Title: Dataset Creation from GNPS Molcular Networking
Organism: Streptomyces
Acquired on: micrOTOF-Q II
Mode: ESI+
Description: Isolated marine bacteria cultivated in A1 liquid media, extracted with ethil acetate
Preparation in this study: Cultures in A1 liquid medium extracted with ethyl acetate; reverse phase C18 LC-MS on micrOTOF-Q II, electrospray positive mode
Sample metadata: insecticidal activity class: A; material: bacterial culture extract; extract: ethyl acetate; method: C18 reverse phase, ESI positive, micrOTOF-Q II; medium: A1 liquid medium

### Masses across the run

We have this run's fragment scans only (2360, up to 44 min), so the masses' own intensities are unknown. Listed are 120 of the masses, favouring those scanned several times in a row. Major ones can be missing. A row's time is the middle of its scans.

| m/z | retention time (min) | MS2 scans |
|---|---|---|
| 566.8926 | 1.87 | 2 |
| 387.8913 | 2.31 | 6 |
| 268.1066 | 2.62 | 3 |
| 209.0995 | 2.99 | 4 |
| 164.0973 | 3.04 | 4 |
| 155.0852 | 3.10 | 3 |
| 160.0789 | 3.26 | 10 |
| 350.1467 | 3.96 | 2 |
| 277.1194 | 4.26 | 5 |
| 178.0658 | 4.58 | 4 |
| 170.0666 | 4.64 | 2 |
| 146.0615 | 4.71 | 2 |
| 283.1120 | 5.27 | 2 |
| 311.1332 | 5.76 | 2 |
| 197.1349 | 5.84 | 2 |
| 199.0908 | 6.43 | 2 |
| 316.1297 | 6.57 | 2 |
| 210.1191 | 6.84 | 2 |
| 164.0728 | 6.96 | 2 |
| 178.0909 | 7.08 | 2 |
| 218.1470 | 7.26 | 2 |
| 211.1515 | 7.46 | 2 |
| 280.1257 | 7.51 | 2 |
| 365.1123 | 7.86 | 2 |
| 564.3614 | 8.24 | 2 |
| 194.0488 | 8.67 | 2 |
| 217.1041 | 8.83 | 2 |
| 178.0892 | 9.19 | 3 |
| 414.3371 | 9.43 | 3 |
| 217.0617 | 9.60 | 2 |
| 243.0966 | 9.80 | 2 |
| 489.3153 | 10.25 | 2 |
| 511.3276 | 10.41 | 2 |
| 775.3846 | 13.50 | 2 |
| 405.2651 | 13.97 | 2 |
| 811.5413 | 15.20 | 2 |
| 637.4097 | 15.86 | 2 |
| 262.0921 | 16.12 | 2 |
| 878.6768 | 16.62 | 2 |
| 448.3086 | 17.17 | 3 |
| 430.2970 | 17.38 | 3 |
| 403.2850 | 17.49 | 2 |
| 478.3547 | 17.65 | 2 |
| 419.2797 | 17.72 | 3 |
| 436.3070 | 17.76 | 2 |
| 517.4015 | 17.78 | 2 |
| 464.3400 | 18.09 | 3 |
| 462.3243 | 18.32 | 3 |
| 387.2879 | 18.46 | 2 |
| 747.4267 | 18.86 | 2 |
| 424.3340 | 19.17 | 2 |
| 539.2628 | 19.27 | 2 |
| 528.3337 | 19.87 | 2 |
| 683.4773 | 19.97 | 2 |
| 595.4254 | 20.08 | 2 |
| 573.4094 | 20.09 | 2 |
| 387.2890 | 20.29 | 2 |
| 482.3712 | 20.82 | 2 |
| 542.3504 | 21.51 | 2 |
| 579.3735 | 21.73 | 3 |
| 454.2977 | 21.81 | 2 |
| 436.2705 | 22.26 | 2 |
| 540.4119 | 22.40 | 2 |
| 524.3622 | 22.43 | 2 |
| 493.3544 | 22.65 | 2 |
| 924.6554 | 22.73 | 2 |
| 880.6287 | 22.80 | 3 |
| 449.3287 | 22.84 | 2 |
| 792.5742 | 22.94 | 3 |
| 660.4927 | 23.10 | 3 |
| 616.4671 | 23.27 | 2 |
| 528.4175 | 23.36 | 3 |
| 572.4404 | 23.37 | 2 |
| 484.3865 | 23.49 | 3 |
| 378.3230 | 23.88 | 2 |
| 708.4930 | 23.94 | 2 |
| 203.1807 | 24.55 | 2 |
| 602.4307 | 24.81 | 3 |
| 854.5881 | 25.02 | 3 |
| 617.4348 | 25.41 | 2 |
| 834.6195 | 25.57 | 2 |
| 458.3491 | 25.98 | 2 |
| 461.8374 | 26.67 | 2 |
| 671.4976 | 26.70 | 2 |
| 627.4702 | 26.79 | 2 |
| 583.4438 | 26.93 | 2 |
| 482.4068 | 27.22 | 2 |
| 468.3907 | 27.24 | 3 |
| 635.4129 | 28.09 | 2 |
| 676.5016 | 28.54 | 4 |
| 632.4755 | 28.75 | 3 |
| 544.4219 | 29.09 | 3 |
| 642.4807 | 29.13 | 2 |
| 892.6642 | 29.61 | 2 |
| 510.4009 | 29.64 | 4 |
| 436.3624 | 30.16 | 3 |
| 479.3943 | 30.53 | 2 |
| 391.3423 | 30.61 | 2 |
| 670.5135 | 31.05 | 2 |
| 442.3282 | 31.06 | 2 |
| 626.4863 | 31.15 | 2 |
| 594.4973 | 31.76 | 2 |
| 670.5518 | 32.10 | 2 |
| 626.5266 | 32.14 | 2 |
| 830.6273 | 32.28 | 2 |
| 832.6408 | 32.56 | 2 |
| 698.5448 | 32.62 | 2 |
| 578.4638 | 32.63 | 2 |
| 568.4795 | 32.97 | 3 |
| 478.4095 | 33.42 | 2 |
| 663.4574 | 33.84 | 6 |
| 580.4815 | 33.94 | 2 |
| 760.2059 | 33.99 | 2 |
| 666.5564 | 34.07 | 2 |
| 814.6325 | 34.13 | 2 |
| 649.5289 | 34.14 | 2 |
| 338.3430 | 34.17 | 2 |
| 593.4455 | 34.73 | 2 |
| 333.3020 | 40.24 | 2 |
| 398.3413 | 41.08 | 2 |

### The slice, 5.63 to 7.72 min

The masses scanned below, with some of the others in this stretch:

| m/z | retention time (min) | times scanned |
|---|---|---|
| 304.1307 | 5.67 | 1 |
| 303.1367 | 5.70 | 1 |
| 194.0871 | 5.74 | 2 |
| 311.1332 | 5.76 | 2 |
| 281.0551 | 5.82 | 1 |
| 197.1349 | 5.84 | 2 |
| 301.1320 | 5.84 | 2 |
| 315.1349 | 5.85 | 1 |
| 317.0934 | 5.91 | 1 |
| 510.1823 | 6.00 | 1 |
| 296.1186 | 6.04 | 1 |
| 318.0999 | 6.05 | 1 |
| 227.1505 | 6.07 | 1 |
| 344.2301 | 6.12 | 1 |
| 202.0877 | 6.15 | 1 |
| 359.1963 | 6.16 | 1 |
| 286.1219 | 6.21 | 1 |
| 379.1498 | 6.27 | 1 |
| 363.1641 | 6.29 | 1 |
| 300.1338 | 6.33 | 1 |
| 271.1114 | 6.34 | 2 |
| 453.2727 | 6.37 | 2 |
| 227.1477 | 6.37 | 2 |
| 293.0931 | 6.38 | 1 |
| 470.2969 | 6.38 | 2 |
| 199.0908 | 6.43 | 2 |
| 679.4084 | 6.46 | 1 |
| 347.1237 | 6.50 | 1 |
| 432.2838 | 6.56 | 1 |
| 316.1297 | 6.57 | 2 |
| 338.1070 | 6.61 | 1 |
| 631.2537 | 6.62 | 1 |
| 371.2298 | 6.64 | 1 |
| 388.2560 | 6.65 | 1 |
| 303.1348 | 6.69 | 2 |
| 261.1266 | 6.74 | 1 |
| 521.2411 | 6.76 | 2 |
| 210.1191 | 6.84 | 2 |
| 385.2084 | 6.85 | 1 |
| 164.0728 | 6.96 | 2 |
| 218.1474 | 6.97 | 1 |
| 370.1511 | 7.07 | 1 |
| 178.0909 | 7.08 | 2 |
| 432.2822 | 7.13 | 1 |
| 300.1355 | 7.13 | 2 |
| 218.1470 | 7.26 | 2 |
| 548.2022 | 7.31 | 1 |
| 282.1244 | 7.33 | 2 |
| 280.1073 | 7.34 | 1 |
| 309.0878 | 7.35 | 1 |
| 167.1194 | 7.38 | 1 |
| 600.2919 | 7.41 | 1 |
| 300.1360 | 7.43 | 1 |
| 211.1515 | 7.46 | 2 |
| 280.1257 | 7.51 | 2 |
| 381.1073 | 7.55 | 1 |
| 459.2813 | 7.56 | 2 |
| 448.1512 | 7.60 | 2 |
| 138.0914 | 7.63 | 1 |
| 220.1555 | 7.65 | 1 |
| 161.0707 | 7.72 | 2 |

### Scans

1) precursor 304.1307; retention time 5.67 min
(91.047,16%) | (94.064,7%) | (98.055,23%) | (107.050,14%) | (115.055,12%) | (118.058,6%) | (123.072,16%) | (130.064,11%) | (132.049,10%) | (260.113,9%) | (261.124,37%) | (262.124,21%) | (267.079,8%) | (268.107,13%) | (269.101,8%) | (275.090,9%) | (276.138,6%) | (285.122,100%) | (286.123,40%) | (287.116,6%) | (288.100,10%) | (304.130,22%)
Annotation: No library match. No confident formula. Mass differences fit 2 H2O to 268.107, HNCO to 261.124.

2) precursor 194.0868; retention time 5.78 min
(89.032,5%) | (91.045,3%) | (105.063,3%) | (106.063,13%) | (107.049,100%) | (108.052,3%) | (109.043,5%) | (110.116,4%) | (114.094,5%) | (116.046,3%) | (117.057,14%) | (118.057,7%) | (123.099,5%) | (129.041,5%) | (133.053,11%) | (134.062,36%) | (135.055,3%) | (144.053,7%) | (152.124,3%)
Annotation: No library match. Candidate ion formulas, none certain: C7H16NO3S+, score 0.11.

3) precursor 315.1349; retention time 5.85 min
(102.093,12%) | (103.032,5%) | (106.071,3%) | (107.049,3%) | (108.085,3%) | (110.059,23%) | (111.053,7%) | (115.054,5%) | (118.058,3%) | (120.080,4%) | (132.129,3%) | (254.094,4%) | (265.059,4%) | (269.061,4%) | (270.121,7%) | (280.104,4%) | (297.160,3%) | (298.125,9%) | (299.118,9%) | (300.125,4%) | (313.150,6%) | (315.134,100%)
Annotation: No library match. No confident formula. Small ions: 115.054 C9H7+, 102.093 C5H12NO+.

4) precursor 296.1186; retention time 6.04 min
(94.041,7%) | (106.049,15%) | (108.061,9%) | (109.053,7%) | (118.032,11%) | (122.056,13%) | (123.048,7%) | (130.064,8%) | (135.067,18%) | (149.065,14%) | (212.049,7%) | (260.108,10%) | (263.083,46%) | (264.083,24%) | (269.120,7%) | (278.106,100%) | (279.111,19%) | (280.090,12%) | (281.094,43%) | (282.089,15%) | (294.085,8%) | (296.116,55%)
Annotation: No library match. No confident formula. Mass differences fit H2O to 278.106. Small ions: 106.049 C3H8NO3+.

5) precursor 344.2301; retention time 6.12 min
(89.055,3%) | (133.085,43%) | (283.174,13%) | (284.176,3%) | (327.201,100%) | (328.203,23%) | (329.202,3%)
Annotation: heptaethylene glycol, OCCOCCOCCOCCOCCOCCOCCO; C14H30O8, [M+NH4]+. No standard was run. Class: Organooxygen compounds.
Ranked candidates for C14H30O8 [M+NH4]+: heptaethylene glycol, OCCOCCOCCOCCOCCOCCOCCO 0.96; something else 0.04
Peak assignments: m/z 133.085 C6H13O3+ (*CCOCCOCCO); m/z 283.174 C12H27O7+ (*OCCOCCOCCOCCOCCOCCO); m/z 327.201 C14H31O8+ loss of NH3

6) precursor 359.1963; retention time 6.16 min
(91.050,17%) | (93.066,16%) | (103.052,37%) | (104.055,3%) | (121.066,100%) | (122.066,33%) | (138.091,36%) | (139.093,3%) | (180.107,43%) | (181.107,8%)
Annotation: Ion formula C20H27N2O4+; adduct and structure open.
Peak assignments: m/z 91.050 C2H7N2O2+; m/z 93.066 C2H9N2O2+; m/z 103.052 C8H7+; m/z 121.066 C8H9O+; m/z 138.091 C8H12NO+

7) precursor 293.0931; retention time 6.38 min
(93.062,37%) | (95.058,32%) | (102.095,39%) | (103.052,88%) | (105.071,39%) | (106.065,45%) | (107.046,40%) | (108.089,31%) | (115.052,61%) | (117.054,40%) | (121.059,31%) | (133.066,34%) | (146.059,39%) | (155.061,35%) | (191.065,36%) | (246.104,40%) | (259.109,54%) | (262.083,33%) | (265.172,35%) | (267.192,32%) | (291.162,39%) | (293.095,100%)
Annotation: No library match. No confident formula.

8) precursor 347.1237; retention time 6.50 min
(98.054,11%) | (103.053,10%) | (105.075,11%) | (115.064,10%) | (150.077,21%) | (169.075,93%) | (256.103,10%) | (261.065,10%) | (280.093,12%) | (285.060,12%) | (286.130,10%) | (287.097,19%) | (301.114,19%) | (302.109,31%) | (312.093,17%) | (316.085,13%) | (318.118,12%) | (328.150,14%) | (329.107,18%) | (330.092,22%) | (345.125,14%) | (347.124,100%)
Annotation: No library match. No confident formula. Mass differences fit NH3 to 330.092, H2O to 329.107, CH2O2 to 301.114, C2H4O2 to 287.097.

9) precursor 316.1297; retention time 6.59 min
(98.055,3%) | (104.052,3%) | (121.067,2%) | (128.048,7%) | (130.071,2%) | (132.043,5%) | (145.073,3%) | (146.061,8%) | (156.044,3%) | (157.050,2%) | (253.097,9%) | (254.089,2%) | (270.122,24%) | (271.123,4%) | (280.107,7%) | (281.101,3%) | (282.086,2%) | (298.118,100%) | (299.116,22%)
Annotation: Ion formula C16H18N3O4+; adduct and structure open.
Peak assignments: m/z 128.048 C9H6N+ loss of C7H12N2O4; m/z 132.043 C8H6NO+ loss of C8H12N2O3; m/z 146.061 C9H8NO+ loss of C7H10N2O3; m/z 253.097 C15H13N2O2+ loss of CH5NO2; m/z 270.122 C15H16N3O2+ loss of CH2O2; m/z 280.107 C16H14N3O2+ loss of 2 H2O; m/z 298.118 C16H16N3O3+ loss of H2O

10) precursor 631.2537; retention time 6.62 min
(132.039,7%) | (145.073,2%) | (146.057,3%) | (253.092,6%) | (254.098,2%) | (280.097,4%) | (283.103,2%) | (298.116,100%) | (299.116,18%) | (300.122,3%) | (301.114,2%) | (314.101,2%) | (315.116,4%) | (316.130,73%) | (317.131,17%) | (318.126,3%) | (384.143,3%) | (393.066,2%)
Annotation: Ion formula C32H35N6O8+; adduct and structure open.
Peak assignments: m/z 132.039 C3H6N3O3+

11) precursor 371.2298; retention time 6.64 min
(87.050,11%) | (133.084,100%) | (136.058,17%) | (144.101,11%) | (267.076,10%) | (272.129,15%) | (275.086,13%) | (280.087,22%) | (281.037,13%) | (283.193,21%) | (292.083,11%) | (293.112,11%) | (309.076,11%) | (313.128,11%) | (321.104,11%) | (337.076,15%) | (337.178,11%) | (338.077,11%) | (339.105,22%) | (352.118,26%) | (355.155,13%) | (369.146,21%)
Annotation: Ion formula probably C16H35O9+. Much of the strong signal is not assigned to this ion.

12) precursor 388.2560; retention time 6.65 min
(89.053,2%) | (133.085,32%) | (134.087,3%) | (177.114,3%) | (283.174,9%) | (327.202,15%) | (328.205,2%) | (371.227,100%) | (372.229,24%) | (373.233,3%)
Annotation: [M+NH4]+ of C16H34O9, probably Octaethylene glycol, OCCOCCOCCOCCOCCOCCOCCOCCO.
Ranked candidates for C16H34O9 [M+NH4]+: Octaethylene glycol, OCCOCCOCCOCCOCCOCCOCCOCCO 0.88; something else 0.12
Peak assignments: m/z 133.085 C6H13O3+ (*CCOCCOCCO); m/z 283.174 C12H27O7+ (*OCCOCCOCCOCCOCCOCCO); m/z 327.202 C14H31O8+ (*OCCOCCOCCOCCOCCOCCOCCO); m/z 371.227 C16H35O9+ loss of NH3

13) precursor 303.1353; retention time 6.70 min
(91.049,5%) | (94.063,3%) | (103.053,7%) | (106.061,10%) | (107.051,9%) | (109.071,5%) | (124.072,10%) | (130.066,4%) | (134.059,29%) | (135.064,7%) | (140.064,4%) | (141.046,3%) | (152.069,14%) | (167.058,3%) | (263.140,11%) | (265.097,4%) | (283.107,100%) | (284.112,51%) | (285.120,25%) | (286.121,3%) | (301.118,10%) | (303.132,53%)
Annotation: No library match. Candidate ion formulas, none certain: C16H19N2O4+, score 0.66. Top candidate: [M+H]+ of C16H18N2O4. Assuming C16H19N2O4+: assigned product ions: 285.120 C16H17N2O3+, 152.069 C8H10NO2+, 134.059 C8H8NO+, 103.053 C8H7+, 91.049 C2H7N2O2+. Mass differences fit H2O to 285.120.

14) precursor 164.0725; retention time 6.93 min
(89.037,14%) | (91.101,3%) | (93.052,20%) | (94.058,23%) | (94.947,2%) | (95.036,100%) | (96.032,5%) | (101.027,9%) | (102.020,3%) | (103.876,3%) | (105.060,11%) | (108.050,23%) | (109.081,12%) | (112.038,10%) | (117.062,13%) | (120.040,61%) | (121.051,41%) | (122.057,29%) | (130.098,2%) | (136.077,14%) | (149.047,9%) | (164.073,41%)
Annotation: Ion formula probably C9H10NO2+.

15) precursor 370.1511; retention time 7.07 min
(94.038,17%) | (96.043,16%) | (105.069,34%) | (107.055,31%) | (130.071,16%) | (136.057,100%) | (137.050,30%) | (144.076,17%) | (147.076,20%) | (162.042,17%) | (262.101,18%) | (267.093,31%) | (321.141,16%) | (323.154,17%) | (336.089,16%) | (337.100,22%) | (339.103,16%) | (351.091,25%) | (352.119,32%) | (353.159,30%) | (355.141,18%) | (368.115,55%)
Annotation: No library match. No confident formula. Mass differences fit CH5N to 339.103.

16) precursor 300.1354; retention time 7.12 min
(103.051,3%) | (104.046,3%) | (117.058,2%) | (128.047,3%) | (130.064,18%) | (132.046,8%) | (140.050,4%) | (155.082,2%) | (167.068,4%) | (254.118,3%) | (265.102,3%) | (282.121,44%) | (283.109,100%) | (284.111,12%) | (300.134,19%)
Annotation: C16H18N3O3+; most likely C16H17N3O3 as [M+H]+. No structure assigned. A better scan would help confirm this.
Ranked candidates for C16H17N3O3 [M+H]+: O=C1C2CC3(O)c4ccccc4NC3N2C(=O)C2CCCN12 0.44; something else 0.56
Peak assignments: m/z 130.064 C9H8N+ loss of C7H10N2O3; m/z 282.121 C16H16N3O2+ loss of H2O; m/z 283.109 C16H15N2O3+ loss of NH3; m/z 300.134 C16H18N3O3+ precursor

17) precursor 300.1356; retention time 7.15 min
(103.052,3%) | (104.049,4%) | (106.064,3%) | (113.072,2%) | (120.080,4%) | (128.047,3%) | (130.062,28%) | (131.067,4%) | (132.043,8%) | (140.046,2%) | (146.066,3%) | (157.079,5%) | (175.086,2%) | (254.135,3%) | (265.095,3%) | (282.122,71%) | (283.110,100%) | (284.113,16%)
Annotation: C16H18N3O3+; most likely C16H17N3O3 as [M+H]+. No structure assigned.

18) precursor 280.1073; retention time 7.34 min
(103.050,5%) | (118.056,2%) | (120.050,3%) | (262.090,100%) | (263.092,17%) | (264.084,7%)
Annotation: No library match. No confident formula.

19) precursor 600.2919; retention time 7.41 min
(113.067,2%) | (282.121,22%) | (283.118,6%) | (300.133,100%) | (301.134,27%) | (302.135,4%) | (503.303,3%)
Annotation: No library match. Candidate ion formulas, none certain: C29H47NO10P+, score 0.11.

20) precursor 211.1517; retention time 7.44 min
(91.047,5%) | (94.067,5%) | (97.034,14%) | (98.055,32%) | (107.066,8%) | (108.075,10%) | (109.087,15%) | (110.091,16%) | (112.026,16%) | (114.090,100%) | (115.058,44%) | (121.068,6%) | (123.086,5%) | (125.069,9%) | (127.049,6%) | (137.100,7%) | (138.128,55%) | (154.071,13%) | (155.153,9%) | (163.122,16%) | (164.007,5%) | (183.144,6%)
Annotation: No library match. No confident formula. Small ions: 155.153 C9H19N2+.

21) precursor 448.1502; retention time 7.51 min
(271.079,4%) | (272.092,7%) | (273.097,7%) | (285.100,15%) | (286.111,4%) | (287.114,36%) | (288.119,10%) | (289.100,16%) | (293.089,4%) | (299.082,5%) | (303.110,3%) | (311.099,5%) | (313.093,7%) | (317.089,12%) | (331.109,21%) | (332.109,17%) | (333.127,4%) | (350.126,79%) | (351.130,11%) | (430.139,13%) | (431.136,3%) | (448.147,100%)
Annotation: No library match. Candidate ion formulas, none certain: C22H27NO7P+, score 0.34; C24H22N3O6+, score 0.11; C22H23N3NaO6+, score 0.09. Mass differences fit H2O to 430.139.

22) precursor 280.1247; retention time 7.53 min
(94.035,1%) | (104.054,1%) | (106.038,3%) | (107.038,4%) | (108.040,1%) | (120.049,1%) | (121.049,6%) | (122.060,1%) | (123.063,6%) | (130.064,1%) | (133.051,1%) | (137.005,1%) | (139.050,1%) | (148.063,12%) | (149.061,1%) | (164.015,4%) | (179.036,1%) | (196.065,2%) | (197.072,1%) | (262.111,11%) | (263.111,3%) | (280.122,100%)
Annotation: C12H18N5OS+; most likely C12H17N5OS as [M+H]+. No structure assigned.
Ranked candidates for C12H17N5OS [M+H]+: CSc1nc(NCC=C(C)CO)c2c(ncn2C)n1 0.13; something else 0.87
Peak assignments: m/z 104.054 C4H10NS+ loss of C8H8N4O; m/z 106.038 C5H4N3+ loss of C7H14N2OS; m/z 120.049 C4H10NOS+ loss of C8H8N4; m/z 121.049 C5H5N4+ loss of C7H13NOS; m/z 122.060 C7H8NO+ loss of C5H10N4S; m/z 130.064 C9H8N+ loss of C3H10N4OS; m/z 133.051 C6H5N4+ loss of C6H13NOS; m/z 137.005 C7H5OS+ loss of C5H13N5; m/z 164.015 C8H6NOS+ loss of C4H12N4; m/z 179.036 C7H7N4S+ loss of C5H11NO; m/z 197.072 C9H13N2OS+ loss of C3H5N3; m/z 262.111 C12H16N5S+ loss of H2O; m/z 280.122 C12H18N5OS+ precursor

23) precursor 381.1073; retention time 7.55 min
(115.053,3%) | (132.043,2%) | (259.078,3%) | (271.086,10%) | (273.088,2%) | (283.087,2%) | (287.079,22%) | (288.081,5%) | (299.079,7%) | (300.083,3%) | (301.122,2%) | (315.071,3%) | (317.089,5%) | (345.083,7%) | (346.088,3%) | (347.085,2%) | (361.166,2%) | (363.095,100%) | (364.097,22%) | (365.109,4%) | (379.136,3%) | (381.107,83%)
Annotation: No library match. Candidate ion formulas, none certain: C13H22N2O9P+, score 0.53; C18H18N2NaO6+, score 0.10. Top candidate: [M+H]+ of C13H21N2O9P. Assuming C13H22N2O9P+: assigned ions: 363.095 C13H20N2O8P+, 345.083 C13H18N2O7P+, 299.079 C12H16N2O5P+, 287.079 C11H16N2O5P+, 271.086 C11H16N2O4P+. Mass differences fit H2O to 363.095.

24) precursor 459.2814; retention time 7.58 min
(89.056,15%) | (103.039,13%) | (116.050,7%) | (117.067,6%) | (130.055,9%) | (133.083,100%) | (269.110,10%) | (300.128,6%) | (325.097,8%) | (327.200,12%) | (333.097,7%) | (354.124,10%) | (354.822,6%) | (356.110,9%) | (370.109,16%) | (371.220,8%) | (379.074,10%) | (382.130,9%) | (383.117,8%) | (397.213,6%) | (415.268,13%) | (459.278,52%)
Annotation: Ion formula probably C20H43O11+.

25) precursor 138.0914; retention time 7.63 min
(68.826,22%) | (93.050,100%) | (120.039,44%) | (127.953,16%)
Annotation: Ion formula probably C8H12NO+. Much of the strong signal is not assigned to this ion.

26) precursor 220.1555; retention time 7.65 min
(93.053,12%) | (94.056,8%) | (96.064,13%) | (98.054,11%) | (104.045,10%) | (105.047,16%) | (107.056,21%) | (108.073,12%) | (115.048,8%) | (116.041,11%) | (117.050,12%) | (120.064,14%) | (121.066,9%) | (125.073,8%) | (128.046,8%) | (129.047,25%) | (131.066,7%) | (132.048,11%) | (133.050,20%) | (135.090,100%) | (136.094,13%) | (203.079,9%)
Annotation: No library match. No confident formula.

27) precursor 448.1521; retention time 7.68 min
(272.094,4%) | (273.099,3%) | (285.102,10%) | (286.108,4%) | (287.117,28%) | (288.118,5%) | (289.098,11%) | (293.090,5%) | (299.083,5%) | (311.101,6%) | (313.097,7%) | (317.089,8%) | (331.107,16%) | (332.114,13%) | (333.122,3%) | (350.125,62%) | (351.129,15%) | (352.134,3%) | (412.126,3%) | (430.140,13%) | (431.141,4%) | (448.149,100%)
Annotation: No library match. Candidate ion formulas, none certain: C22H27NO7P+, score 0.57; C24H22N3O6+, score 0.36. Top candidate: [M+H]+ of C22H26NO7P. Assuming C22H27NO7P+: assigned ions: 430.140 C22H25NO6P+, 412.126 C22H23NO5P+, 333.122 C18H22O4P+, 331.107 C18H20O4P+, 317.089 C17H18O4P+, 313.097 C18H18O3P+, 311.101 C15H20O5P+, 299.083 C17H16O3P+, 293.090 C15H18O4P+, 289.098 C16H18O3P+. Mass differences fit H2O to 430.140.

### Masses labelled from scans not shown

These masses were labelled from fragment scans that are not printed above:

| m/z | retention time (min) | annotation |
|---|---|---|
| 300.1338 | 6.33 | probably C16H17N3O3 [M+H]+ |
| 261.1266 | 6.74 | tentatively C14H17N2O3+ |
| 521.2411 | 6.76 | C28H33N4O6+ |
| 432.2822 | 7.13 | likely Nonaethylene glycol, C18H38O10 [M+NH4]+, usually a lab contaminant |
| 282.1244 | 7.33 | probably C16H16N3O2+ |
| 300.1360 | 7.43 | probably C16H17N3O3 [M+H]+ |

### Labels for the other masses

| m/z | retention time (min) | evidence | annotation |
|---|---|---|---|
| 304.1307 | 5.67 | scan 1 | unassigned |
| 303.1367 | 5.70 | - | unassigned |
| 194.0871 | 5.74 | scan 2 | unassigned |
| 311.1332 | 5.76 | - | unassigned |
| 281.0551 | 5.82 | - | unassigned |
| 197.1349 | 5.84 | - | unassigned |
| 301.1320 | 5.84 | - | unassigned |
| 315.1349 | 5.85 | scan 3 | unassigned |
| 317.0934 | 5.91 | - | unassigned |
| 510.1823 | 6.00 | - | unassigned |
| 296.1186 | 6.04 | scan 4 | unassigned |
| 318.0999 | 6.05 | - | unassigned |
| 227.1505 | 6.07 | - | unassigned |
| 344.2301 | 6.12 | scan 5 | heptaethylene glycol, C14H30O8 [M+NH4]+, usually a lab contaminant |
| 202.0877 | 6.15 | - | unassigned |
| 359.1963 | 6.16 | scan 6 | C20H27N2O4+ |
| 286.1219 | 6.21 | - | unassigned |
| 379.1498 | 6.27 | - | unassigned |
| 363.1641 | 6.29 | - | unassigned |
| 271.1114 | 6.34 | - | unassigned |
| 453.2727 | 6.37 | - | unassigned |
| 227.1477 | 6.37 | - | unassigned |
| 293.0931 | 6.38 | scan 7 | unassigned |
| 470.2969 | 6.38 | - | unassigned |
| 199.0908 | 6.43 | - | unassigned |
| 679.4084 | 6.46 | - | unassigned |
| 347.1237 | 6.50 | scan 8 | unassigned |
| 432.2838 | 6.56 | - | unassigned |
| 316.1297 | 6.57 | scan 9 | C16H18N3O4+ |
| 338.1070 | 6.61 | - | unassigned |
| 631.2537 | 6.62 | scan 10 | C32H35N6O8+ |
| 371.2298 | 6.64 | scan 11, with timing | probably [M+H]+ of the molecule that gives 388.2560 (likely Octaethylene glycol), usually a lab contaminant |
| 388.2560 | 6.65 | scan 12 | likely Octaethylene glycol, C16H34O9 [M+NH4]+, usually a lab contaminant |
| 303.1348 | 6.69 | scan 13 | unassigned |
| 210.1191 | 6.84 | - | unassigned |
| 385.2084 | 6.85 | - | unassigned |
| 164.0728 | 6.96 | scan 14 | tentatively C9H10NO2+ |
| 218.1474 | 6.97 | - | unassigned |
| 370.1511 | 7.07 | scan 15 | unassigned |
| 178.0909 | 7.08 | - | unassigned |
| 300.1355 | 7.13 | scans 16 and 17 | probably C16H17N3O3 [M+H]+ |
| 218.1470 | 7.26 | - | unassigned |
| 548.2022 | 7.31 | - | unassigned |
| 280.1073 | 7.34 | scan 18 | unassigned |
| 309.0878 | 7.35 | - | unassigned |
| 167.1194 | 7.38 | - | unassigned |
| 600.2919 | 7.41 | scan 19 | unassigned |
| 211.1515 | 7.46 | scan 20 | unassigned |
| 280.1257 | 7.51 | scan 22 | probably C12H17N5OS [M+H]+ |
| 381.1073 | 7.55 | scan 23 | unassigned |
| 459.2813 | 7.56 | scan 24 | tentatively C20H43O11+ |
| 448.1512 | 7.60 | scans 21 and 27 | unassigned |
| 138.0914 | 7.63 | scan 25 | tentatively C8H12NO+ (the spectrum may be mixed) |
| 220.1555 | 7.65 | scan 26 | unassigned |
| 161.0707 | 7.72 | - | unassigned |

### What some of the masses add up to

- At 6.65 min, 2 masses probably come from one molecule, likely Octaethylene glycol (C16H34O9), usually a lab contaminant: 388.2560 [M+NH4]+ and 371.2298 [M+H]+.